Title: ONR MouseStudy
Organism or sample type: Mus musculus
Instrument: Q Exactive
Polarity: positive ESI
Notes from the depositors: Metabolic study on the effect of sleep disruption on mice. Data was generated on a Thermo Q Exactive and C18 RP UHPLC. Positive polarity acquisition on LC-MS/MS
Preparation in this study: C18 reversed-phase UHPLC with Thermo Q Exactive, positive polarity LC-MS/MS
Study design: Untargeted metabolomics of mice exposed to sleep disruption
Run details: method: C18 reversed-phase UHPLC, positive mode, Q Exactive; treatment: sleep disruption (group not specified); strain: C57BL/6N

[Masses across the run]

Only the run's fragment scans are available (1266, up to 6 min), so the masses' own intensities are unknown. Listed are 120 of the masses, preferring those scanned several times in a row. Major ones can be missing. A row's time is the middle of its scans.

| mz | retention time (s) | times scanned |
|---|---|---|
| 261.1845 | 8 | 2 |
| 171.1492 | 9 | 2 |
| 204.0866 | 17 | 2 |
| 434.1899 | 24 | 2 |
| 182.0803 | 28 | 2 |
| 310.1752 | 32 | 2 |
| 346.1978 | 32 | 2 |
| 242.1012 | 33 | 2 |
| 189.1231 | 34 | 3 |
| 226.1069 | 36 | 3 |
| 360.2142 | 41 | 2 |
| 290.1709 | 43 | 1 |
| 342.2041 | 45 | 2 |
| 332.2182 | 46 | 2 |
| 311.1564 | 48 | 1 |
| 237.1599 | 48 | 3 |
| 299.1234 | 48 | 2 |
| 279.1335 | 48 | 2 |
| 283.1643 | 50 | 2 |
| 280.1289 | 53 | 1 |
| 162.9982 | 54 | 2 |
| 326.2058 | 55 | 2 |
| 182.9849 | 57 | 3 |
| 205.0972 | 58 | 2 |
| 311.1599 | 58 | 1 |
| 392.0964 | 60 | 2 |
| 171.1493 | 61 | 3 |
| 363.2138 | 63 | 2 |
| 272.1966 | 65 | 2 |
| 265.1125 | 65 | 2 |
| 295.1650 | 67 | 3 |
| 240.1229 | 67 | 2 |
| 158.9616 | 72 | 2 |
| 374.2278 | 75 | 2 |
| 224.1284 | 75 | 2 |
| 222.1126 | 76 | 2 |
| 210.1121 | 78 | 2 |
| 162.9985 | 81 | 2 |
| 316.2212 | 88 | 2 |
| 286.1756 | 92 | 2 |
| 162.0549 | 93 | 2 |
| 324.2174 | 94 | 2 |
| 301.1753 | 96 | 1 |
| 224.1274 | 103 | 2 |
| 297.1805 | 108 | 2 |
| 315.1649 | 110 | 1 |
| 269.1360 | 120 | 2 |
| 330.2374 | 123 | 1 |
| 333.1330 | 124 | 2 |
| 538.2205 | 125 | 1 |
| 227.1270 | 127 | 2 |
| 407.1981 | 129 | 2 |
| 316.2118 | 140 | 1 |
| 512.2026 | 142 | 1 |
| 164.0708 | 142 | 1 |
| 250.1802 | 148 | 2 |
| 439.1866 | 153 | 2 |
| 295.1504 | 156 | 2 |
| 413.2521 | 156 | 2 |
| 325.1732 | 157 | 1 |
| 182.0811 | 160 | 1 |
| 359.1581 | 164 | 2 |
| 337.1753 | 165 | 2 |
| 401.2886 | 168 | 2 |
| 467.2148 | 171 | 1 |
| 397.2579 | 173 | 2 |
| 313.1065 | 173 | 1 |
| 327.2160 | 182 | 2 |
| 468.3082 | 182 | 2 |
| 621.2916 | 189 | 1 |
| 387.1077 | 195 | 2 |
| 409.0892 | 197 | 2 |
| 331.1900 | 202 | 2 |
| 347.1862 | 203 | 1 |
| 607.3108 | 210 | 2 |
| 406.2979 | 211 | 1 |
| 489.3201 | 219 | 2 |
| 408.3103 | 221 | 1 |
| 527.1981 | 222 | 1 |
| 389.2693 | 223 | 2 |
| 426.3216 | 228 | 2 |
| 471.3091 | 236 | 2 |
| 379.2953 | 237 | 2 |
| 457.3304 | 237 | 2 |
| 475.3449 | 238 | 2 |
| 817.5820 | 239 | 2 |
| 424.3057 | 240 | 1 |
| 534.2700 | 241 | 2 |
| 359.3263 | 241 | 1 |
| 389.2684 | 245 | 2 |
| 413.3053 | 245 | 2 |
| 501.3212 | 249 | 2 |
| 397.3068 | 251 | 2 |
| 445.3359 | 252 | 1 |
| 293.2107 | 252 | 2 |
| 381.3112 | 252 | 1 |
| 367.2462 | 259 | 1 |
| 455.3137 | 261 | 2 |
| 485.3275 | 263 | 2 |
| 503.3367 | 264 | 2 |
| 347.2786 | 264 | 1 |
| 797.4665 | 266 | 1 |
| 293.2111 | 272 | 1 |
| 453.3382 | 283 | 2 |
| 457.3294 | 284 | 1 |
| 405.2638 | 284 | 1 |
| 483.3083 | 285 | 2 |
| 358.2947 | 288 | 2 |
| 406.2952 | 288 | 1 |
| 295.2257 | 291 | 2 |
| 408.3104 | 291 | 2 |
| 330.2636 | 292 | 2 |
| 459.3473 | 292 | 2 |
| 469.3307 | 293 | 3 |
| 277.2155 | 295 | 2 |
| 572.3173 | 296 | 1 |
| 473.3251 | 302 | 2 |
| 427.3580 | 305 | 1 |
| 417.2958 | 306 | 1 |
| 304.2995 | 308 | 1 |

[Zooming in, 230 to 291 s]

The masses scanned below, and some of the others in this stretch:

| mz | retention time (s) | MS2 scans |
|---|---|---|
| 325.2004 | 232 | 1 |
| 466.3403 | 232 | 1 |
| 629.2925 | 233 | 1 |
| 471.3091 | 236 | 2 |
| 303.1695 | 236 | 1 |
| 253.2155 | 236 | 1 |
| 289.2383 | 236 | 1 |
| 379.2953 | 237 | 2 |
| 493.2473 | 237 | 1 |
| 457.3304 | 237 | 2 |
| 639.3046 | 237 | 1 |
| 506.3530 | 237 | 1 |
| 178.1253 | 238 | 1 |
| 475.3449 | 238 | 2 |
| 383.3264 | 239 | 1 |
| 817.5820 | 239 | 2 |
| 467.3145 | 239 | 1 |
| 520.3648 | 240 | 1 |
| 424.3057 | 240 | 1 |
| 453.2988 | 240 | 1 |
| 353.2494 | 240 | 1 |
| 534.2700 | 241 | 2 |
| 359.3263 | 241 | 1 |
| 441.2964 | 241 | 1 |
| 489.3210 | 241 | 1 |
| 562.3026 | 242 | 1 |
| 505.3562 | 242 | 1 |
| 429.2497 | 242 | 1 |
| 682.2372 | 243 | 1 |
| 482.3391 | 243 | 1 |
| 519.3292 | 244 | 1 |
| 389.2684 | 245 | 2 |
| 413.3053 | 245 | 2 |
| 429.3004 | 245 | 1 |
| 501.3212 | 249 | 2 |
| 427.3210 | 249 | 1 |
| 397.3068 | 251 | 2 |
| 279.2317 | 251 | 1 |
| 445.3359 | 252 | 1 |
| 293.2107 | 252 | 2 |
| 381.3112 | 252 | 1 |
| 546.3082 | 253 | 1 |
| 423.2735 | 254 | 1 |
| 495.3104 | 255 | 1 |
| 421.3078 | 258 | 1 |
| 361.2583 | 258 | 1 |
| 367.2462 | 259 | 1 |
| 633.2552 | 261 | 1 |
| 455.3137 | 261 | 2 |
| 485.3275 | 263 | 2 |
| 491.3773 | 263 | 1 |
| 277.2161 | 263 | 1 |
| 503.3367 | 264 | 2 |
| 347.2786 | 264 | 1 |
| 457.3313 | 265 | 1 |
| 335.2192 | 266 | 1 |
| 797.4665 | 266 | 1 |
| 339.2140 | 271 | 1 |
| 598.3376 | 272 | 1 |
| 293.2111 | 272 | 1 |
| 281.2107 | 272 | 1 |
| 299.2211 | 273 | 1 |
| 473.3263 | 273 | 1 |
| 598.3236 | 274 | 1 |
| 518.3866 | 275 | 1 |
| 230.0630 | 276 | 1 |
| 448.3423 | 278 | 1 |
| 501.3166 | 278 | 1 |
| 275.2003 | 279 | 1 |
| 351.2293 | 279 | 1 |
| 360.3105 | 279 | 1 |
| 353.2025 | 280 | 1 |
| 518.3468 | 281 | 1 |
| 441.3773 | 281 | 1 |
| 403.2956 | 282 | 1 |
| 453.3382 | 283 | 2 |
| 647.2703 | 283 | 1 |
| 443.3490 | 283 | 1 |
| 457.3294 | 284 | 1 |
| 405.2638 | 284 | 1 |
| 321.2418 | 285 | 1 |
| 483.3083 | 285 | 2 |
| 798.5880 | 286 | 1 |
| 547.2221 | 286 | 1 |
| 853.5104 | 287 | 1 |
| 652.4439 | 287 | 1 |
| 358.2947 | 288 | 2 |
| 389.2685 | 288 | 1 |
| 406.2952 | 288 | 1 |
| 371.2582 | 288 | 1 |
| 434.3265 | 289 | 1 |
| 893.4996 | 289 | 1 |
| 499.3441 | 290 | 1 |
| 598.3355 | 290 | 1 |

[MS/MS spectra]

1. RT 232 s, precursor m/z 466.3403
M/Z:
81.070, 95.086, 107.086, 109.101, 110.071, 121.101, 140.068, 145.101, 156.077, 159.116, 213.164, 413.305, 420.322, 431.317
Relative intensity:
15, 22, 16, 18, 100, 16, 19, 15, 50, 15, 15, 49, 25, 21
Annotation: Small ions: 159.116 C12H15+, 145.101 C11H13+, 109.101 C8H13+, 107.086 C8H11+, 95.086 C7H11+, 81.070 C6H9+.

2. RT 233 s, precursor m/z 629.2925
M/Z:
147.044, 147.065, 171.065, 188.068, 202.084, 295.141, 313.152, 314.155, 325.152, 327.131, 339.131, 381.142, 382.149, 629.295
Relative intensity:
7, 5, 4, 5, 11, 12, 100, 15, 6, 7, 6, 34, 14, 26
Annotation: Likely formula C33H42N4O7 ([M+Na]+, ion C33H42N4NaO7+). Class: Tetrapyrroles and derivatives.
Annotated peaks: 147.044 C9H7O2+; 147.065 C6H11O4+; 171.065 C8H11O4+; 188.068 C9H11NNaO2+; 202.084 C10H13NNaO2+; 629.295 precursor

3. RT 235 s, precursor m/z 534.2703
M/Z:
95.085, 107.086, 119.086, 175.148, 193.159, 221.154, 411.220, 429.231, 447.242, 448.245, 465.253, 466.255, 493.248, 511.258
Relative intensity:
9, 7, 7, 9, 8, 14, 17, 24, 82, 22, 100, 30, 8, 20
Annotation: Small ions: 119.086 C9H11+, 107.086 C8H11+, 95.085 C7H11+.

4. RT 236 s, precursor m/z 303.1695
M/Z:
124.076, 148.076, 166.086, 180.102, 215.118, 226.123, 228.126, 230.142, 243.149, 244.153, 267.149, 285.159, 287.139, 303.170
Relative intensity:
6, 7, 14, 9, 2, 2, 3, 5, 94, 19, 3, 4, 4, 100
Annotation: [M+H]+ of C17H22N2O3; a weak lead is CCC1=C(C)C(=O)NC1=Cc1[nH]c(C)c(CCC(=O)O)c1C or something close to it. Class: Tetrapyrroles and derivatives.
Annotated peaks: 124.076 C7H10NO+; 148.076 C9H10NO+; 166.086 C9H12NO2+; 180.102 C10H14NO2+; 243.149 C15H19N2O+ (loss of C2H4O2); 285.159 C17H21N2O2+ (loss of H2O); 287.139 C16H19N2O3+ (loss of CH4); 303.170 precursor
Structure candidates for C17H22N2O3 [M+H]+, most likely first: CCC1=C(C)C(=O)NC1=Cc1[nH]c(C)c(CCC(=O)O)c1C, p=0.15; CCC1=C(CC)C(=Cc2[nH]cc(CCC(=O)O)c2C)NC1=O, p=0.05; CCC1=C(C)C(=O)NC1=Cc1cc(C)c(CCCC(=O)O)[nH]1, p=0.04; other, p=0.76

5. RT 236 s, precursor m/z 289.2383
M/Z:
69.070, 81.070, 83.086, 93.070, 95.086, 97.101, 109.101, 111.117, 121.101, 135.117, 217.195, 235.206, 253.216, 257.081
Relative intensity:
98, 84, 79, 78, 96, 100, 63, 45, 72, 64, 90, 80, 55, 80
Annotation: Likely formula C16H32O4 ([M+H]+, ion C16H33O4+). Class: Fatty Acyls.
Annotated peaks: 69.070 C5H9+; 81.070 C6H9+; 83.086 C6H11+; 93.070 C7H9+; 95.086 C7H11+; 97.101 C7H13+; 109.101 C8H13+; 111.117 C8H15+; 135.117 C10H15+; 217.195 C16H25+; 235.206 C16H27O+ (loss of 3 H2O); 253.216 C16H29O2+ (loss of 2 H2O)
Structure candidates for C16H32O4 [M+H]+, most likely first: 10,16-dihydroxyhexadecanoic acid, O=C(O)CCCCCCCCC(O)CCCCCCO, p=0.13; 9,16-dihydroxy-palmitic acid, O=C(O)CCCCCCCC(O)CCCCCCCO, p=0.05; 11,16-dihydroxyhexadecanoic acid, O=C(O)CCCCCCCCCC(O)CCCCCO, p=0.03; other, p=0.79

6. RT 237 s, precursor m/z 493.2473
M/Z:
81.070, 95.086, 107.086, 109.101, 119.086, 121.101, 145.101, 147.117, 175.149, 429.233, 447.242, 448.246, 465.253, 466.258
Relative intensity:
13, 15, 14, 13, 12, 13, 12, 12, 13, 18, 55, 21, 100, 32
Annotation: Precursor loses CO to 465.253, CH2O2 to 447.242, CH2O2 + H2O to 429.233. Small ions: 147.117 C11H15+, 145.101 C11H13+, 119.086 C9H11+, 109.101 C8H13+, 107.086 C8H11+, 95.086 C7H11+, 81.070 C6H9+.

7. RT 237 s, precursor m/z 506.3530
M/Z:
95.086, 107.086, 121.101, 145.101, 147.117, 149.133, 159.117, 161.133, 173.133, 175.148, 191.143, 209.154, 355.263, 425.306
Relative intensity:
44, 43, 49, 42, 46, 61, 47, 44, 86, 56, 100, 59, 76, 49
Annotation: Ion formula probably C30H49O6+. What was isolated is the M+1 isotope of that ion.

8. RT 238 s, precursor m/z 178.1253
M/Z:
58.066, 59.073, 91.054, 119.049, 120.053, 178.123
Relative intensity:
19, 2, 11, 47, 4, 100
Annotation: Likely formula C11H15NO ([M+H]+, ion C11H16NO+).
Annotated peaks: 58.066 C3H8N+; 91.054 C7H7+ (loss of C4H9NO); 119.049 C8H7O+ (loss of C3H9N); 178.123 precursor

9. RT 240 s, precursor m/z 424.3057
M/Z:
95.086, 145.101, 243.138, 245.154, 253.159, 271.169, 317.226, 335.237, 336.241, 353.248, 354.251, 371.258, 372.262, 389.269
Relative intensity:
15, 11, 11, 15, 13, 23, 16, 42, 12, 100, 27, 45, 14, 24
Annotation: Tentatively 7-Ketodeoxycholic acid, CC(CCC(=O)O)C1CCC2C3C(=O)CC4CC(O)CCC4(C)C3CC(O)C12C (C24H38O5, [M+NH4]+). Class: Steroids and steroid derivatives.
Annotated peaks: 95.086 C7H11+; 145.101 C11H13+; 335.237 C24H31O+; 353.248 C24H33O2+; 371.258 C24H35O3+ (loss of 2 H2O + NH3); 389.269 C24H37O4+ (loss of H2O + NH3)
Structure candidates for C24H38O5 [M+NH4]+, most likely first: 7-Ketodeoxycholic acid, CC(CCC(=O)O)C1CCC2C3C(=O)CC4CC(O)CCC4(C)C3CC(O)C12C, p=0.65; other, p=0.35

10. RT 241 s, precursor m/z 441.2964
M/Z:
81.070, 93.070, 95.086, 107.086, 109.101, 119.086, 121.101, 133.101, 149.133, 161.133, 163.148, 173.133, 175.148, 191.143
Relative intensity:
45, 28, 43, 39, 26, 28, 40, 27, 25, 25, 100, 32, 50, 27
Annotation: Likely formula C28H40O4 ([M+H]+, ion C28H41O4+).
Annotated peaks: 81.070 C6H9+; 93.070 C7H9+; 95.086 C7H11+; 107.086 C8H11+; 109.101 C8H13+; 119.086 C9H11+; 149.133 C11H17+; 161.133 C12H17+; 163.148 C12H19+; 173.133 C13H17+; 175.148 C13H19+; 191.143 C13H19O+

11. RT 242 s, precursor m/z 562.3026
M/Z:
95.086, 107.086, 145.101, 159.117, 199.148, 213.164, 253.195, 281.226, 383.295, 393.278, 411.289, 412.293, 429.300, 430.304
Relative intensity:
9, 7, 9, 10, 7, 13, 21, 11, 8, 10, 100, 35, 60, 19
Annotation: Ion formula C27H48NO9S+; adduct and structure open.

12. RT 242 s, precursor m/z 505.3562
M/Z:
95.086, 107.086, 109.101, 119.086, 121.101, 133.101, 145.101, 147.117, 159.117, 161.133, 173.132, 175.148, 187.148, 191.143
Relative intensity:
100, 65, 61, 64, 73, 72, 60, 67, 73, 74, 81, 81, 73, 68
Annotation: Formula candidates: C27H53O6S+ 0.17. Small ions: 173.132 C13H17+, 161.133 C12H17+, 159.117 C12H15+, 147.117 C11H15+, 145.101 C11H13+, 119.086 C9H11+, 109.101 C8H13+, 107.086 C8H11+, 95.086 C7H11+.

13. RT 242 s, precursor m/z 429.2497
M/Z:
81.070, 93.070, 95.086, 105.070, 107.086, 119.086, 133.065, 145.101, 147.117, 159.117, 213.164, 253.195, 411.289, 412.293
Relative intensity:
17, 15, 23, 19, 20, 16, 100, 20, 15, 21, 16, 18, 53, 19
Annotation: Small ions: 159.117 C12H15+, 147.117 C11H15+, 145.101 C11H13+, 119.086 C9H11+, 107.086 C8H11+, 105.070 C8H9+, 95.086 C7H11+, 93.070 C7H9+, 81.070 C6H9+.

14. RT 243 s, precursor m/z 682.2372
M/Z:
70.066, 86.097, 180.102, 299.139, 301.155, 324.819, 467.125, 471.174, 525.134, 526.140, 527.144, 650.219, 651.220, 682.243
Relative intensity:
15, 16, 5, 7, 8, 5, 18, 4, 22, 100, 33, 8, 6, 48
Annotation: Small ions: 86.097 C5H12N+, 70.066 C4H8N+. Possible markers: 86.097 (leucine or isoleucine immonium), 70.066 (proline immonium).

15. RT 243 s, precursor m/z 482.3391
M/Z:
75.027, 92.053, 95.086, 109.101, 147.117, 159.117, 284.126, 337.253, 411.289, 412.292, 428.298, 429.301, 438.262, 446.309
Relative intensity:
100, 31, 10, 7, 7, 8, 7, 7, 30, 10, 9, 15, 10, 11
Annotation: Small ions: 159.117 C12H15+, 147.117 C11H15+, 109.101 C8H13+, 95.086 C7H11+.

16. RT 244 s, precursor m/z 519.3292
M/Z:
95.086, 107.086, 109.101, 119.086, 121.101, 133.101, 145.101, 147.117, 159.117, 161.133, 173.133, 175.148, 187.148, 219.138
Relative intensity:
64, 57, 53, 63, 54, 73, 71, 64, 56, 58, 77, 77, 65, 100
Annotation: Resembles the [M+H]+ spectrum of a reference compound (CC1CCC2(C(=O)O)CCC3(C)C(=CCC4C5(C)C(O)C(O)C(O)C(C)(C)C5CCC43C)C2C1(C)O, m/z 505.3524); the precursor differs by +O -H2. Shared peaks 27, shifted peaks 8. So [M+H]+ of C30H46O7. Treat the relationship as a lead only.
Annotated peaks: 95.086 C7H11+; 107.086 C8H11+; 119.086 C9H11+; 145.101 C11H13+; 147.117 C11H15+; 159.117 C12H15+; 161.133 C12H17+; 173.133 C13H17+; 175.148 C13H19+; 187.148 C14H19+; 219.138 C14H19O2+

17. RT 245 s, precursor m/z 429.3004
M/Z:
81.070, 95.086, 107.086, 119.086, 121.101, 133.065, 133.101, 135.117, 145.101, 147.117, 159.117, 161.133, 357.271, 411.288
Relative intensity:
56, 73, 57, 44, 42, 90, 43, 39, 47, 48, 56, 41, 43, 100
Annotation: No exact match. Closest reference: 9-acetyl-17-hydroxy-10,14-dimethyl-20-oxahexacyclo[11.9.0.0<2,10>.0<4,9>.0<14, 19>.0<19,21>]docosane, CC(=O)C12CCCCC1CC1C3CC4OC45CC(O)CCC5(C)C3CCC12C ([M+H]+ 387.2894), shifted by +42.0106 (+C2H2O). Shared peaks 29, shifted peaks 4. That gives C27H40O4 ([M+H]+). The formula is firmer than the structure.
Annotated peaks: 81.070 C6H9+; 95.086 C7H11+; 107.086 C8H11+; 119.086 C9H11+; 133.065 C9H9O+; 135.117 C10H15+; 145.101 C11H13+; 147.117 C11H15+; 159.117 C12H15+; 161.133 C12H17+; 411.288 C27H39O3+ (loss of H2O)

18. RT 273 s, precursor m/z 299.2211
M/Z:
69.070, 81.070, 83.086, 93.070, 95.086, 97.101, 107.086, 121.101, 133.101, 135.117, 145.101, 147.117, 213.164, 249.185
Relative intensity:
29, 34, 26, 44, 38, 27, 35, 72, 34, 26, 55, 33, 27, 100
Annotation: Ion formula C17H31O4+; adduct and structure open.
Annotated peaks: 69.070 C5H9+; 81.070 C6H9+; 83.086 C6H11+; 93.070 C7H9+; 95.086 C7H11+; 97.101 C7H13+; 107.086 C8H11+; 135.117 C10H15+; 145.101 C11H13+; 147.117 C11H15+; 213.164 C16H21+; 249.185 C16H25O2+

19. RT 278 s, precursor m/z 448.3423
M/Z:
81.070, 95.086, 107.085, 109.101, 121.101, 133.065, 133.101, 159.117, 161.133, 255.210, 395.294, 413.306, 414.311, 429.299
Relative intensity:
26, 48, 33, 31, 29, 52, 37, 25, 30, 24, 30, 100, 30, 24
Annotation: Likely formula C27H42O4 ([M+NH4]+, ion C27H46NO4+). Class: Steroids and steroid derivatives.
Annotated peaks: 81.070 C6H9+; 95.086 C7H11+; 107.085 C8H11+; 109.101 C8H13+; 133.065 C9H9O+; 159.117 C12H15+; 161.133 C12H17+; 255.210 C19H27+; 395.294 C27H39O2+ (loss of 2 H2O + NH3); 413.306 C27H41O3+ (loss of H2O + NH3)

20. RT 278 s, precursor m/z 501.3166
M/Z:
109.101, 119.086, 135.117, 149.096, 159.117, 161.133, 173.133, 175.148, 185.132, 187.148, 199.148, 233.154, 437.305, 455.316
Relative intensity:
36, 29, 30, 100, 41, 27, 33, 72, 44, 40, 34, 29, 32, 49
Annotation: Ion formula probably C28H46NaO6+. This ion alone may not settle the call.
Annotated peaks: 109.101 C8H13+; 119.086 C9H11+; 135.117 C10H15+; 149.096 C10H13O+; 159.117 C12H15+; 161.133 C12H17+; 173.133 C13H17+; 175.148 C13H19+; 185.132 C14H17+; 187.148 C14H19+; 199.148 C15H19+; 233.154 C15H21O2+; 437.305 C27H42NaO3+ (loss of CH2O2 + H2O); 455.316 C27H44NaO4+ (loss of CH2O2)

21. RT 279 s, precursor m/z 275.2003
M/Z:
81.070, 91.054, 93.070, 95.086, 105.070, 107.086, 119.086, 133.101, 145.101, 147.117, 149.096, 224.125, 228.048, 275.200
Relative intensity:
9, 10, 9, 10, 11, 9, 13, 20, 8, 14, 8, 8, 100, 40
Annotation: Ion formula C18H27O2+; adduct and structure open.

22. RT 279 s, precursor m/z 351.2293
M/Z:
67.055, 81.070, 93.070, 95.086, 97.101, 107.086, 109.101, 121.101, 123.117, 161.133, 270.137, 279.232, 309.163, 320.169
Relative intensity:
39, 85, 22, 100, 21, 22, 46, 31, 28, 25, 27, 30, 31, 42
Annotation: Ion formula probably C24H31O2+. May be an in-source fragment.
Annotated peaks: 67.055 C5H7+; 81.070 C6H9+; 93.070 C7H9+; 95.086 C7H11+; 97.101 C7H13+; 107.086 C8H11+; 109.101 C8H13+; 123.117 C9H15+; 161.133 C12H17+

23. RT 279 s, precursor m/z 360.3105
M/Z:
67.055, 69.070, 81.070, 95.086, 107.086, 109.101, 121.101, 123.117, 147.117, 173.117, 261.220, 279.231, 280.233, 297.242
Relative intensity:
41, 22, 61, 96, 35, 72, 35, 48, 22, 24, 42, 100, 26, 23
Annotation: Likely formula C20H38O4 ([M+NH4]+, ion C20H42NO4+).
Annotated peaks: 67.055 C5H7+; 69.070 C5H9+; 81.070 C6H9+; 95.086 C7H11+; 107.086 C8H11+; 109.101 C8H13+; 123.117 C9H15+; 147.117 C11H15+; 173.117 C9H17O3+; 279.231 C18H31O2+; 297.242 C18H33O3+

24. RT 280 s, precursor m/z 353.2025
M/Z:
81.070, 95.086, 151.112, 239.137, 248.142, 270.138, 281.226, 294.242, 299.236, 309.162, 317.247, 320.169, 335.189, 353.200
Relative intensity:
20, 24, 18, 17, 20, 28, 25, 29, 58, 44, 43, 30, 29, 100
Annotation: Small ions: 95.086 C7H11+, 81.070 C6H9+.

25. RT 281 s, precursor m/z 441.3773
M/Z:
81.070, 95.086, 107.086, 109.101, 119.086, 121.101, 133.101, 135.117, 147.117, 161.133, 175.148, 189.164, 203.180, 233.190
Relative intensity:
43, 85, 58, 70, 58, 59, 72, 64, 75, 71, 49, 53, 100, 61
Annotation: Formula candidates: C24H49N4O3+ 0.60. If right, neutral C24H48N4O3, [M+H]+. Assuming C24H49N4O3+: fragments: 233.190 C16H25O+, 203.180 C15H23+, 189.164 C14H21+, 175.148 C13H19+, 161.133 C12H17+, 147.117 C11H15+, 135.117 C10H15+, 119.086 C9H11+, 109.101 C8H13+, 107.086 C8H11+, 95.086 C7H11+, 81.070 C6H9+.

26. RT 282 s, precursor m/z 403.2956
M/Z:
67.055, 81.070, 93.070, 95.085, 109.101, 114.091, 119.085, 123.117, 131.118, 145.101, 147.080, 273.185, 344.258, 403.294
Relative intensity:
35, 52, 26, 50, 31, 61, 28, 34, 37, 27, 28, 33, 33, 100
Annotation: Ion formula probably C24H39N2O3+.
Annotated peaks: 67.055 C5H7+; 81.070 C6H9+; 93.070 C7H9+; 95.085 C7H11+; 109.101 C8H13+; 114.091 C6H12NO+; 119.085 C9H11+; 123.117 C9H15+; 131.118 C6H15N2O+; 145.101 C11H13+; 147.080 C10H11O+; 273.185 C18H25O2+; 344.258 C22H34NO2+ (loss of C2H5NO); 403.294 precursor

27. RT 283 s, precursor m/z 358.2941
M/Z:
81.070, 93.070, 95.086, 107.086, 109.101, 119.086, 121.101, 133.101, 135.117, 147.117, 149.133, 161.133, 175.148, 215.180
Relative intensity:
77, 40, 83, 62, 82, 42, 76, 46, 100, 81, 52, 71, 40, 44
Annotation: Ion formula C20H40NO4+; adduct and structure open. Class: Fatty Acyls. This scan alone may not settle the call.
Annotated peaks: 81.070 C6H9+; 93.070 C7H9+; 95.086 C7H11+; 107.086 C8H11+; 109.101 C8H13+; 119.086 C9H11+; 135.117 C10H15+; 147.117 C11H15+; 149.133 C11H17+; 161.133 C12H17+; 175.148 C13H19+

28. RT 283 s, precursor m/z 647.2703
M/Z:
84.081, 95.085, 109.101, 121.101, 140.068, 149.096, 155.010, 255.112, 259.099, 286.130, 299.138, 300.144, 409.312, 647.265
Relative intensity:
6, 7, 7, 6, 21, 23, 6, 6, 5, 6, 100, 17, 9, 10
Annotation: Small ions: 149.096 C10H13O+, 109.101 C8H13+, 95.085 C7H11+, 84.081 C5H10N+.

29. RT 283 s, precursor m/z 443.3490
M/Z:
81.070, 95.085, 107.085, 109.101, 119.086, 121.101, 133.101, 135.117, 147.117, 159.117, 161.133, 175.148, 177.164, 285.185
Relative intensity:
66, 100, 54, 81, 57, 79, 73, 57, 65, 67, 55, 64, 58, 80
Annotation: Formula candidates: C24H47N2O5+ 0.17. Small ions: 161.133 C12H17+, 159.117 C12H15+, 147.117 C11H15+, 135.117 C10H15+, 119.086 C9H11+, 109.101 C8H13+, 107.085 C8H11+, 95.085 C7H11+, 81.070 C6H9+.

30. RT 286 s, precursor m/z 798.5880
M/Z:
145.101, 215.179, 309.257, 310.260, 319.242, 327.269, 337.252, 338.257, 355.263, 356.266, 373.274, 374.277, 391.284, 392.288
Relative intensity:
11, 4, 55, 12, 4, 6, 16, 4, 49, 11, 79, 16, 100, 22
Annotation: Likely 12-Ketolithocholic acid, CC(CCC(=O)O)C1CCC2C3CCC4CC(O)CCC4(C)C3CC(=O)C12C or a close isomer (C24H38O4, [2M+NH4]+). Class: Steroids and steroid derivatives. This ion alone may not settle the call.
Annotated peaks: 145.101 C11H13+; 309.257 C23H33+; 327.269 C23H35O+; 337.252 C24H33O+; 355.263 C24H35O2+; 373.274 C24H37O3+; 391.284 C24H39O4+

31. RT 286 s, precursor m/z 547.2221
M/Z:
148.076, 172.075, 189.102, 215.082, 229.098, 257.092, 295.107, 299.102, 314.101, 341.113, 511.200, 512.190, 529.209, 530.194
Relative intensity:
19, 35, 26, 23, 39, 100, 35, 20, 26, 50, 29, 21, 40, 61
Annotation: Formula candidates: C32H33F2N2O2S+ 0.58; C26H35N4O7S+ 0.37. If right, neutral C32H32F2N2O2S, [M+H]+. Assuming C32H33F2N2O2S+: fragments: 530.194 C32H30F2NO2S+, 529.209 C32H31F2N2OS+, 511.200 C32H29F2N2S+, 295.107 C15H17F2N2S+, 257.092 C12H15F2N2S+, 229.098 C13H13N2O2+, 215.082 C12H11N2O2+, 189.102 C11H13N2O+, 172.075 C11H10NO+, 148.076 C9H10NO+. Precursor loses NH3 to 530.194, 2 H2O to 511.200.

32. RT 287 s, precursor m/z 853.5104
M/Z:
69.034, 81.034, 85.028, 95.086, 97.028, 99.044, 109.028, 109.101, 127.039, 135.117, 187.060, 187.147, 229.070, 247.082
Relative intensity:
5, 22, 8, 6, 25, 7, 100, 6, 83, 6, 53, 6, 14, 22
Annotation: Small ions: 135.117 C10H15+, 109.101 C8H13+, 99.044 C5H7O2+, 95.086 C7H11+, 85.028 C4H5O2+, 81.034 C5H5O+, 69.034 C4H5O+.

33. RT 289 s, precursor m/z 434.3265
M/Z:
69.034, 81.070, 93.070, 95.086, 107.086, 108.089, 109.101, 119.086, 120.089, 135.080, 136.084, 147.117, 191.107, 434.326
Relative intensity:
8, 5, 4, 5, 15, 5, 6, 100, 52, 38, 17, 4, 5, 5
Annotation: Ion formula C26H44NO4+; adduct and structure open. This scan alone may not settle the call.
Annotated peaks: 69.034 C4H5O+; 81.070 C6H9+; 93.070 C7H9+; 95.086 C7H11+; 107.086 C8H11+; 109.101 C8H13+; 119.086 C9H11+; 135.080 C9H11O+; 191.107 C12H15O2+; 434.326 precursor

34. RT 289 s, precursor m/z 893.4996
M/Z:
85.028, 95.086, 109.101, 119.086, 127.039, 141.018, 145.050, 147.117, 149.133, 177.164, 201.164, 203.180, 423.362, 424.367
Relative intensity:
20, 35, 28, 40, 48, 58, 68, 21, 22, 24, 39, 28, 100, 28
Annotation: Small ions: 149.133 C11H17+, 147.117 C11H15+, 127.039 C6H7O3+, 119.086 C9H11+, 109.101 C8H13+, 95.086 C7H11+, 85.028 C4H5O2+.

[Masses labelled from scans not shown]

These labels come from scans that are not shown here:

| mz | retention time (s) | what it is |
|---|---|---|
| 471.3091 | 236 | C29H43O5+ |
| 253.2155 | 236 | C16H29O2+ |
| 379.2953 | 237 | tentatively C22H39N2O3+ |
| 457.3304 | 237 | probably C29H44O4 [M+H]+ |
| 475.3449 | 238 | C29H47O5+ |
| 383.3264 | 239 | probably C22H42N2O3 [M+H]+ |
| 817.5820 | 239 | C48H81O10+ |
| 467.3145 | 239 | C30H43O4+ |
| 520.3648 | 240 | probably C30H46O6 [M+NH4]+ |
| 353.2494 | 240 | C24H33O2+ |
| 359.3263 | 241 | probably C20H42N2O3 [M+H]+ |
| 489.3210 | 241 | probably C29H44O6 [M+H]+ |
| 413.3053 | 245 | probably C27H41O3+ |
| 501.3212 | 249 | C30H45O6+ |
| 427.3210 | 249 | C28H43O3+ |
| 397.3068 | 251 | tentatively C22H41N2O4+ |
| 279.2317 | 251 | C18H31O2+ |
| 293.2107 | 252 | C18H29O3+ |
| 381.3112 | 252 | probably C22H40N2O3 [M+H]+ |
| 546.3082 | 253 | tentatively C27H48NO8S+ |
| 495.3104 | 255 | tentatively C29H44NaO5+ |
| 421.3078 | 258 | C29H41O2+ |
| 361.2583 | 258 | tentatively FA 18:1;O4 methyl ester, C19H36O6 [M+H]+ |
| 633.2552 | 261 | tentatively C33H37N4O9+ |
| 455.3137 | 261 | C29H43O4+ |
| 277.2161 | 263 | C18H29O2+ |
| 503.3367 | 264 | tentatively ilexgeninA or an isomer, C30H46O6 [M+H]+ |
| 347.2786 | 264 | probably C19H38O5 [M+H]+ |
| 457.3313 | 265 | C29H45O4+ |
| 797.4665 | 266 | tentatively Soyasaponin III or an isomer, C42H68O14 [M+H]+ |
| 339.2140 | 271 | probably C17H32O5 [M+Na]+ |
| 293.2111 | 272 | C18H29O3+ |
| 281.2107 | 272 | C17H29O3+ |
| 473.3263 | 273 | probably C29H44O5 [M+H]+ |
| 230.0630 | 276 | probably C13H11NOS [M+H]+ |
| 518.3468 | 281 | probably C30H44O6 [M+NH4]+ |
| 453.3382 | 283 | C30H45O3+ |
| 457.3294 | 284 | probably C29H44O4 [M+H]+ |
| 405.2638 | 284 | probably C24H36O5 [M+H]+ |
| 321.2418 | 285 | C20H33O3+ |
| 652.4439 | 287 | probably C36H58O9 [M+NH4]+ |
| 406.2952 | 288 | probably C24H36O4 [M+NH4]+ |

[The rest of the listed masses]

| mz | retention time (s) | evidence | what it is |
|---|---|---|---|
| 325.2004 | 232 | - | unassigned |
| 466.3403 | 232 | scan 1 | unassigned |
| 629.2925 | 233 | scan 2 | probably C33H42N4O7 [M+Na]+ |
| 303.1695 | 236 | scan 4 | tentatively CCC1=C(C)C(=O)NC1=Cc1[nH]c(C)c(CCC(=O)O)c1C or an isomer, C17H22N2O3 [M+H]+ |
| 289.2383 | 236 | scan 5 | probably C16H32O4 [M+H]+ |
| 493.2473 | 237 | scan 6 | unassigned |
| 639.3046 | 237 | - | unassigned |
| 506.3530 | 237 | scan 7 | perhaps an isotope peak of C30H49O6+ |
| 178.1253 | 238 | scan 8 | probably C11H15NO [M+H]+ |
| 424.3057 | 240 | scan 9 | tentatively 7-Ketodeoxycholic acid, C24H38O5 [M+NH4]+ |
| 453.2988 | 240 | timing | probably [M+H-2H2O]+ of the molecule that gives 489.3210 (C29H44O6) |
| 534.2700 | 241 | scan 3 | unassigned |
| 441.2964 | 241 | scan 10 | probably C28H40O4 [M+H]+ |
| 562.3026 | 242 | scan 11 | probably C27H48NO9S+ |
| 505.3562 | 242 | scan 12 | unassigned |
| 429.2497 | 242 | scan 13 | unassigned |
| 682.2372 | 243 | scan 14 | unassigned |
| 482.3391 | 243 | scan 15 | unassigned |
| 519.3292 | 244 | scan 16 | probably C30H46O7 [M+H]+ |
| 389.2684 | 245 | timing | probably [M+H-H2O]+ of the molecule that gives 424.3057 (tentatively 7-Ketodeoxycholic acid) |
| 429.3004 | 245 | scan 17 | probably C27H40O4 [M+H]+ |
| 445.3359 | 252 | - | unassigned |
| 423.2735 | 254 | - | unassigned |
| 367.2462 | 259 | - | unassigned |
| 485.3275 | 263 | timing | probably [M+H-H2O]+ of the molecule that gives 503.3367 (tentatively ilexgeninA or an isomer) |
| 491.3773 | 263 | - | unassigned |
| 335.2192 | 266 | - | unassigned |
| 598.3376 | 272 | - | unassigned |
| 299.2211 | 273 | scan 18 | C17H31O4+ |
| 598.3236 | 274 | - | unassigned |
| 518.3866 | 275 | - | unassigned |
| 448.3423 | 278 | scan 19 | probably C27H42O4 [M+NH4]+ |
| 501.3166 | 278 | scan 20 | tentatively C28H46NaO6+ |
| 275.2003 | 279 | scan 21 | probably C18H27O2+ |
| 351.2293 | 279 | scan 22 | tentatively C24H31O2+ |
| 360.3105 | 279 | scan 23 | probably C20H38O4 [M+NH4]+ |
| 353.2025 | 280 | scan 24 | unassigned |
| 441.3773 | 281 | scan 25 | unassigned |
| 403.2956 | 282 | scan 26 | tentatively C24H39N2O3+ |
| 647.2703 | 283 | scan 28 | unassigned |
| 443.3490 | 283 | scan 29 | unassigned |
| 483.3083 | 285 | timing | probably [M+H-H2O]+ of the molecule that gives 518.3468 (C30H44O6) |
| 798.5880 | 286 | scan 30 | likely 12-Ketolithocholic acid or an isomer, C24H38O4 [2M+NH4]+ |
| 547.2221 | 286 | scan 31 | unassigned |
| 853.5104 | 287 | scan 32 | unassigned |
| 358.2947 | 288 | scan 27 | probably C20H40NO4+ |
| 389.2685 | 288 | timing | probably [M+H]+ of the molecule that gives 406.2952 (C24H36O4) |
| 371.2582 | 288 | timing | probably [M+H-H2O]+ of the molecule that gives 406.2952 (C24H36O4) |
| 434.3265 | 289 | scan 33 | probably C26H44NO4+ |
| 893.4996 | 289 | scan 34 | unassigned |
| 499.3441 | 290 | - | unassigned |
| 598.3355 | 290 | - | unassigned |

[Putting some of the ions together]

- At 240 s, 2 masses probably come from one molecule, tentatively 7-Ketodeoxycholic acid (C24H38O5): 424.3057 [M+NH4]+ and 389.2684 [M+H-H2O]+.
- At 241 s, 2 masses probably come from one molecule, C29H44O6: 489.3210 [M+H]+ and 453.2988 [M+H-2H2O]+.
- At 264 s, 2 masses probably come from one molecule, tentatively ilexgeninA or an isomer (C30H46O6): 503.3367 [M+H]+ and 485.3275 [M+H-H2O]+.
- At 281 s, 2 masses probably come from one molecule, C30H44O6: 518.3468 [M+NH4]+ and 483.3083 [M+H-H2O]+.
- At 288 s, 3 masses probably come from one molecule, C24H36O4: 406.2952 [M+NH4]+, 389.2685 [M+H]+ and 371.2582 [M+H-H2O]+.